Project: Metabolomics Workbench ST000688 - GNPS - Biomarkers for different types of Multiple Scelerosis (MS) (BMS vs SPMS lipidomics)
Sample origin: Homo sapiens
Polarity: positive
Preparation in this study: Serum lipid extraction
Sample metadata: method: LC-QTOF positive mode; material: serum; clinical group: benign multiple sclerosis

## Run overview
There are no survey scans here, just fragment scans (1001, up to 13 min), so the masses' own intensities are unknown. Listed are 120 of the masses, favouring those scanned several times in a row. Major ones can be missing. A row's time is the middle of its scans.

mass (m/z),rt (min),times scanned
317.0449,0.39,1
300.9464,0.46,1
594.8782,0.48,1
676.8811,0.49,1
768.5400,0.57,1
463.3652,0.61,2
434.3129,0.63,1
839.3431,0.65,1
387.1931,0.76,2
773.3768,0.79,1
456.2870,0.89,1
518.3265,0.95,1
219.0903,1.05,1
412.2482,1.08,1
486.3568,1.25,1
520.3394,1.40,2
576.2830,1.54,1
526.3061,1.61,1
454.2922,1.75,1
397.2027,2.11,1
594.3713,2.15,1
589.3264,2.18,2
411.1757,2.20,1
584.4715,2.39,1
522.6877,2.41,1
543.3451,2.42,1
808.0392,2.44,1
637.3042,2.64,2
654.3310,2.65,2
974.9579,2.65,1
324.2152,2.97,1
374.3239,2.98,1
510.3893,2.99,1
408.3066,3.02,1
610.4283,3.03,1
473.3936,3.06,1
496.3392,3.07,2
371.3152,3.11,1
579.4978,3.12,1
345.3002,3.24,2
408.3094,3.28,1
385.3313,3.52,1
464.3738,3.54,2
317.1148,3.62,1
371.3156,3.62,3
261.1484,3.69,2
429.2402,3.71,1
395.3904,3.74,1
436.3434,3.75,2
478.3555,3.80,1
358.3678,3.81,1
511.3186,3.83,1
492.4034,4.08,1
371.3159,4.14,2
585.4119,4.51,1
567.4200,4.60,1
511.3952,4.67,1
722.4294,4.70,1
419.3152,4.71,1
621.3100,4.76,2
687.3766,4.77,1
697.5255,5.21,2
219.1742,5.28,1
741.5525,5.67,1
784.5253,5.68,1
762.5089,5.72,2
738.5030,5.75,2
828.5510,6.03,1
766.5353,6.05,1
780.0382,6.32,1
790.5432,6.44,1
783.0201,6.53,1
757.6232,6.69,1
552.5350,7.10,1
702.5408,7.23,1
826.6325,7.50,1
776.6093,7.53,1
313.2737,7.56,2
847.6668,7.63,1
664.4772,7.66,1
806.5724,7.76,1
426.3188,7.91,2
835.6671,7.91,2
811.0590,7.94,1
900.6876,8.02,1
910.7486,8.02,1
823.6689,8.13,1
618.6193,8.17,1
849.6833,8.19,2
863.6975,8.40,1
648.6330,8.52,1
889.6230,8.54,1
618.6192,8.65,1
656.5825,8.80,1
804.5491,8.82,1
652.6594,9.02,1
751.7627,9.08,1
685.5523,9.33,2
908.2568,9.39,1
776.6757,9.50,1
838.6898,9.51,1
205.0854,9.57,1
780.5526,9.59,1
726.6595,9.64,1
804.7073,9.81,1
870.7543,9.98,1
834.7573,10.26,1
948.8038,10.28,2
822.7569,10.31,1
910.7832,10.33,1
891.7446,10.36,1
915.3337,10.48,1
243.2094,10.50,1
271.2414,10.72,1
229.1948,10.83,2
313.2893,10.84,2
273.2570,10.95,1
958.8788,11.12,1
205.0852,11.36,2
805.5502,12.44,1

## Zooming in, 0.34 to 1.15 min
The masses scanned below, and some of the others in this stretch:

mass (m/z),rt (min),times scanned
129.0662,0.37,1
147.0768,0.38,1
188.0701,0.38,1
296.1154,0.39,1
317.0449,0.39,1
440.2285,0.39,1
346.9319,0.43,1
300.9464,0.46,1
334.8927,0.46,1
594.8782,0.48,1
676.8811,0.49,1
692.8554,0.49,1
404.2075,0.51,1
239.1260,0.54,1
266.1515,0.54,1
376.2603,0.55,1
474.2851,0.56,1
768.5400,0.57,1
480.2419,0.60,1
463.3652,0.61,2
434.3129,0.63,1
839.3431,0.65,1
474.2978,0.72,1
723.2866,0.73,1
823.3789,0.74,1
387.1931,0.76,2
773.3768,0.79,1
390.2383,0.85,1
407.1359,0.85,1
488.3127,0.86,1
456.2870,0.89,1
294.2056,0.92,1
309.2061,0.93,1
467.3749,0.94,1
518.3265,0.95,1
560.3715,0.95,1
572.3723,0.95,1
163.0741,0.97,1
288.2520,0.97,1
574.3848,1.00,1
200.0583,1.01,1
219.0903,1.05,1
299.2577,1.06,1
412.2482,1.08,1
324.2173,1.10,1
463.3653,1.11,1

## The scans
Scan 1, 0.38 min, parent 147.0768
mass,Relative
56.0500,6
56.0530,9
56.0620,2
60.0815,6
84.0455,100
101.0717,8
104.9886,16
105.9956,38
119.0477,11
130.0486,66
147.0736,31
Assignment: [M+H]+ of C5H10N2O3, probably Glutamine, NC(=O)CCC(N)C(=O)O.
Candidates for C5H10N2O3 [M+H]+, with the chance of each:
  87% Glutamine, NC(=O)CCC(N)C(=O)O
  13% none of these
Peaks:
  m/z 56.0500 C3H6N+ (C2H5NO3 lost)
  m/z 60.0815 C3H10N+ (C2HNO3 lost)
  m/z 84.0455 C4H6NO+ (CH5NO2 lost)
  m/z 101.0717 C4H9N2O+ (CH2O2 lost)
  m/z 130.0486 C5H8NO3+ (NH3 lost)

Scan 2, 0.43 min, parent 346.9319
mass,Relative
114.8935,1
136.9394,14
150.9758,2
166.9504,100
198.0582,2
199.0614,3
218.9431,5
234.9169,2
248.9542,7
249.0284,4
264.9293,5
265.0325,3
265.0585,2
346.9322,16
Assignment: Likely inorganic or metal-containing ion.

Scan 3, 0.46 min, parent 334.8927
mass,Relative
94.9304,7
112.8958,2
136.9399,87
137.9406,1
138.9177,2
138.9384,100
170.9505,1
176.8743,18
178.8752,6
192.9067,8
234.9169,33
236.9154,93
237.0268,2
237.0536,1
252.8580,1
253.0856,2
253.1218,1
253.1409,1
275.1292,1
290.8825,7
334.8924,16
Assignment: Likely inorganic or metal-containing ion.

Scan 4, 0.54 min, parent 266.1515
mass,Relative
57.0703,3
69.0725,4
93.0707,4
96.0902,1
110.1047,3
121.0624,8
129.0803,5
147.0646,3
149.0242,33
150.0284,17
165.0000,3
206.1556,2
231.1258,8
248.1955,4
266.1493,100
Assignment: Tentative composition C13H25KNO2+. This ion alone may not settle the call.

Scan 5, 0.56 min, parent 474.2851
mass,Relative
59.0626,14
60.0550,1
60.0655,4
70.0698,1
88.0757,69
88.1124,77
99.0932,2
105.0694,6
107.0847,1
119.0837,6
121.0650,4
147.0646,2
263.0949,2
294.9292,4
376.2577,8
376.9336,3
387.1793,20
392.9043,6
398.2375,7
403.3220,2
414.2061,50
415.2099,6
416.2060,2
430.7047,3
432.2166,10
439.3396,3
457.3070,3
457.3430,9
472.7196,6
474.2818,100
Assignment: Ranked ion formulas (unconfirmed): C27H40NO6+, score 0.32. Low-mass fragments fit 105.0694 C8H9+, 88.1124 C5H14N+, 88.0757 C4H10NO+.

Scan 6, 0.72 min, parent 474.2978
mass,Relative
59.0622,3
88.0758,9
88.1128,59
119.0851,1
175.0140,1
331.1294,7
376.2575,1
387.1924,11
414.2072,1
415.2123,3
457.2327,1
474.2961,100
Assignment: Ranked ion formulas (unconfirmed): C24H45NO6P+, score 0.48. Low-mass fragments fit 88.1128 C5H14N+, 88.0758 C4H10NO+.

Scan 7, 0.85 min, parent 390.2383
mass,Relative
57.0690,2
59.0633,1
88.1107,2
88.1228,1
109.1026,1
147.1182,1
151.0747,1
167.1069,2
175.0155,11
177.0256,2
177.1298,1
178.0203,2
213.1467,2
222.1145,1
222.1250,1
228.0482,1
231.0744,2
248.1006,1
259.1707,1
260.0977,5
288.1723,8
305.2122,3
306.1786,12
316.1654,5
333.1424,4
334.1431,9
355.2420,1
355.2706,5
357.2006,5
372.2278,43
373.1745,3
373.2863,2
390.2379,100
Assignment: Likely formula C21H31N3O4 ([M+H]+, ion C21H32N3O4+).
Peaks:
  m/z 57.0690 C4H9+
  m/z 88.1107 C5H14N+
  m/z 213.1467 C12H21O3+
  m/z 231.0744 C12H11N2O3+
  m/z 305.2122 C19H29O3+ (C2H3N3O lost)
  m/z 306.1786 C16H24N3O3+ (C5H8O lost)
  m/z 316.1654 C17H22N3O3+ (C4H10O lost)
  m/z 372.2278 C21H30N3O3+ (H2O lost)
  m/z 390.2379 C21H32N3O4+ (precursor)

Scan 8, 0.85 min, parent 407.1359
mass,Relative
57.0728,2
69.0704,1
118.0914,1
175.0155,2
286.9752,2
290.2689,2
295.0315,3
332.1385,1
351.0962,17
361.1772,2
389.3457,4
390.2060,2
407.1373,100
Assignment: Tentative composition C21H24KN2O4+. This ion alone may not settle the call.
Peaks:
  m/z 175.0155 C8H8KO2+
  m/z 332.1385 C20H23KNO+ (CHNO3 lost)
  m/z 351.0962 C19H20KO4+ (C2H4N2 lost)
  m/z 407.1373 C21H24KN2O4+ (precursor)

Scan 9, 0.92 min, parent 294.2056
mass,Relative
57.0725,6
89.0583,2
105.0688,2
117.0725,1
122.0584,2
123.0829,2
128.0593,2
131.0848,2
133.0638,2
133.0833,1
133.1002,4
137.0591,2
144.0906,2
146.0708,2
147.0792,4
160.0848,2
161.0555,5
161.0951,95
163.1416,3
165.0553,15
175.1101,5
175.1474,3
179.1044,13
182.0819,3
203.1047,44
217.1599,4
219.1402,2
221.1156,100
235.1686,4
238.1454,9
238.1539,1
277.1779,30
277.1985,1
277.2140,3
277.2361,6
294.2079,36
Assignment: Tentative composition C17H28NO3+.
Peaks:
  m/z 161.0951 C11H13O+
  m/z 165.0553 C9H9O3+
  m/z 175.1101 C12H15O+
  m/z 221.1156 C13H17O3+ (C4H11N lost)
  m/z 277.1779 C17H25O3+ (NH3 lost)
  m/z 294.2079 C17H28NO3+ (precursor)

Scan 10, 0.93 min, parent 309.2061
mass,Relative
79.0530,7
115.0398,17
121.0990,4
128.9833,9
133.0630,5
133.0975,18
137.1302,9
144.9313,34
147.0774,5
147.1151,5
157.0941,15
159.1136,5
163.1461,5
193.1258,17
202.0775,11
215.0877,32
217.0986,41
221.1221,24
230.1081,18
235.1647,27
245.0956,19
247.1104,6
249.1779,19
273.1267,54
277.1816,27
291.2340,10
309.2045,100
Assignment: Tentative composition C18H29O4+. This scan alone may not settle the call.

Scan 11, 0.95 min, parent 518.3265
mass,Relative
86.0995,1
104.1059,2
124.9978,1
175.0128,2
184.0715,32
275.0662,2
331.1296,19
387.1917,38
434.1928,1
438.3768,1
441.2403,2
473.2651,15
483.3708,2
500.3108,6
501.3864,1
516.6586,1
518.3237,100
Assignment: [M+H]+ of LPC 18:3, C26H48NO7P (rule-based lipid annotation). The chain is known only by its carbons and double bonds.
Peaks:
  m/z 104.1059 C5H14NO+
  m/z 184.0715 C5H15NO4P+
  m/z 275.0662 C11H16O6P+
  m/z 331.1296 C15H24O6P+
  m/z 387.1917 C19H32O6P+
  m/z 441.2403 C23H38O6P+
  m/z 473.2651 C24H42O7P+ (C2H7N lost)
  m/z 500.3108 C26H47NO6P+ (H2O lost)
  m/z 518.3237 C26H49NO7P+ (precursor)

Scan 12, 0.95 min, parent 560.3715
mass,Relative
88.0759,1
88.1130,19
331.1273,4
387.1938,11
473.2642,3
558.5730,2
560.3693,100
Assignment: Ranked ion formulas (unconfirmed): C29H55NO7P+, score 0.41. Low-mass fragments fit 88.1130 C5H14N+.

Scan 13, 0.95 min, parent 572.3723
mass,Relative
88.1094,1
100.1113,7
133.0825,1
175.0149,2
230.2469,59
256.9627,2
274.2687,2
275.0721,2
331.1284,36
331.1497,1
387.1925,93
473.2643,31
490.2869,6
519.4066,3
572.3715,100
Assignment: Ranked ion formulas (unconfirmed): C30H55NO7P+, score 0.59. If right, neutral C30H54NO7P, [M+H]+. Under C30H55NO7P+: fragment formulas: 490.2869 C24H45NO7P+, 473.2643 C24H42O7P+, 387.1925 C19H32O6P+, 331.1284 C15H24O6P+, 230.2469 C14H32NO+, 100.1113 C6H14N+.

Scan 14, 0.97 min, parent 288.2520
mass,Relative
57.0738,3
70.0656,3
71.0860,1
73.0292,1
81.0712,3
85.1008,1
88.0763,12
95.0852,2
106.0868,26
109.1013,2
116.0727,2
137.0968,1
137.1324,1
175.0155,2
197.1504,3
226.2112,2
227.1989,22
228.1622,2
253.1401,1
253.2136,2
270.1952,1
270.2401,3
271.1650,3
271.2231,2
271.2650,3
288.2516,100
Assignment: Ion formula C16H34NO3+; adduct and structure open.
Peaks:
  m/z 70.0656 C4H8N+
  m/z 88.0763 C4H10NO+
  m/z 95.0852 C7H11+
  m/z 106.0868 C4H12NO2+
  m/z 109.1013 C8H13+
  m/z 137.0968 C9H13O+
  m/z 227.1989 C14H27O2+ (C2H7NO lost)
  m/z 253.2136 C16H29O2+ (H2O + NH3 lost)
  m/z 270.2401 C16H32NO2+ (H2O lost)
  m/z 288.2516 C16H34NO3+ (precursor)

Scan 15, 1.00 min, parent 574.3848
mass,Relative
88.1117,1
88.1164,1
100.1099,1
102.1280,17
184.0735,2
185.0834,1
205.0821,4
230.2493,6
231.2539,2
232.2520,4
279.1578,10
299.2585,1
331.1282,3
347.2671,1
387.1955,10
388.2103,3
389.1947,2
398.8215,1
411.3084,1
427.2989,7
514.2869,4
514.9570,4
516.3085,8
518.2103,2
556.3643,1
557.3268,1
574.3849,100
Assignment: Low-mass fragments fit 102.1280 C6H16N+, 88.1117 C5H14N+.

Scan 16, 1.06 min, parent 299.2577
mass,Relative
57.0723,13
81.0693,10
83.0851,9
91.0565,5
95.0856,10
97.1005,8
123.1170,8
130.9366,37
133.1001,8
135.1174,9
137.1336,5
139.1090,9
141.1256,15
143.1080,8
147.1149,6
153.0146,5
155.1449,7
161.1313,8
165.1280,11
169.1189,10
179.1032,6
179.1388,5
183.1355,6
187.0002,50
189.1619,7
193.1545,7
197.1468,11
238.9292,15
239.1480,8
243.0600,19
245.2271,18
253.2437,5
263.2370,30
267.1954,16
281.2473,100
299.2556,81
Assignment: Likely formula C18H34O3 ([M+H]+, ion C18H35O3+).
Candidates for C18H34O3 [M+H]+, with the chance of each:
  16% 10-Oxooctadecanoic acid, CCCCCCCCC(=O)CCCCCCCCC(=O)O
  7% FA 18:1+1O, CCCCCCCCC1OC1CCCCCCCC(=O)O
  4% 9-Oxooctadecanoic acid, CCCCCCCCCC(=O)CCCCCCCC(=O)O
  4% 8-oxo-octadecanoic acid, CCCCCCCCCCC(=O)CCCCCCC(=O)O
  69% none of these
Peaks:
  m/z 81.0693 C6H9+
  m/z 83.0851 C6H11+
  m/z 95.0856 C7H11+
  m/z 97.1005 C7H13+
  m/z 123.1170 C9H15+
  m/z 133.1001 C10H13+
  m/z 135.1174 C10H15+
  m/z 141.1256 C9H17O+
  m/z 147.1149 C11H15+
  m/z 161.1313 C12H17+
  m/z 245.2271 C18H29+ (3 H2O lost)
  m/z 263.2370 C18H31O+ (2 H2O lost)
  m/z 281.2473 C18H33O2+ (H2O lost)
  m/z 299.2556 C18H35O3+ (precursor)

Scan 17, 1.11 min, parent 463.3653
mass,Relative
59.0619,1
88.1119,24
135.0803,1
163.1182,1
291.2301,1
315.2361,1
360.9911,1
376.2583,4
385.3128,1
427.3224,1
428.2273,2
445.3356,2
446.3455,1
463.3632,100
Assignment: Ranked ion formulas (unconfirmed): C26H47N4O3+, score 0.21. Low-mass fragments fit 88.1119 C5H14N+.

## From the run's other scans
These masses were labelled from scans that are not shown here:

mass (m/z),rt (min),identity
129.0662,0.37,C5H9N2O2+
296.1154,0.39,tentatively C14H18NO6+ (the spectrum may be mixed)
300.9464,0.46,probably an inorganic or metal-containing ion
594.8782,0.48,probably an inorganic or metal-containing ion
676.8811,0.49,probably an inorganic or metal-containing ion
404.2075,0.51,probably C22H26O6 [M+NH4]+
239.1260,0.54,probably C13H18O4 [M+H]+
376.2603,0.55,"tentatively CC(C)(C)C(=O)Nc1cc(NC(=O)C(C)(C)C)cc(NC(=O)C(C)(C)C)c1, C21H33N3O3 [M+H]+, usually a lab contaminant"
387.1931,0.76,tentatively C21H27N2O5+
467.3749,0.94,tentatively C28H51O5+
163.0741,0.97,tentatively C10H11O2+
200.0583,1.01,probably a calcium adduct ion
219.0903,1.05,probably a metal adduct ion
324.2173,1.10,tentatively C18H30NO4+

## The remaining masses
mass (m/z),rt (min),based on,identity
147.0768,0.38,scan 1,"likely Glutamine, C5H10N2O3 [M+H]+"
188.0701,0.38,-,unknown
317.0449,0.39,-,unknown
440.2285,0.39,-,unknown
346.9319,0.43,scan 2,probably an inorganic or metal-containing ion
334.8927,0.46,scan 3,probably an inorganic or metal-containing ion
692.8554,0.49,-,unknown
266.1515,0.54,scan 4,tentatively C13H25KNO2+
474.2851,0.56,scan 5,unknown
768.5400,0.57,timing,"probably [2M+NH4]+ of the molecule that gives 376.2603 (C21H33N3O3), usually a lab contaminant"
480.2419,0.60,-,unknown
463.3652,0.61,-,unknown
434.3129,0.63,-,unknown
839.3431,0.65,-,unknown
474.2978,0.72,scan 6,unknown
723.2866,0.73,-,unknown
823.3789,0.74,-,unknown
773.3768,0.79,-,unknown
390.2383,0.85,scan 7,probably C21H31N3O4 [M+H]+
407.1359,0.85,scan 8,tentatively C21H24KN2O4+
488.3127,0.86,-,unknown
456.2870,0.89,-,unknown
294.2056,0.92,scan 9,tentatively C17H28NO3+
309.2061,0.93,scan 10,tentatively C18H29O4+
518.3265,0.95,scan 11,"LPC 18:3, C26H48NO7P [M+H]+"
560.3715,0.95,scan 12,unknown
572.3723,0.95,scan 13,unknown
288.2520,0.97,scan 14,C16H34NO3+
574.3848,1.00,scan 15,unknown
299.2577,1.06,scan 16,probably C18H34O3 [M+H]+
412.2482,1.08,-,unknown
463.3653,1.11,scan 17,unknown

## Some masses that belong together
- At 0.55 min, 2 masses probably come from one molecule, tentatively CC(C)(C)C(=O)Nc1cc(NC(=O)C(C)(C)C)cc(NC(=O)C(C)(C)C)c1 (C21H33N3O3), usually a lab contaminant: 376.2603 [M+H]+ and 768.5400 [2M+NH4]+.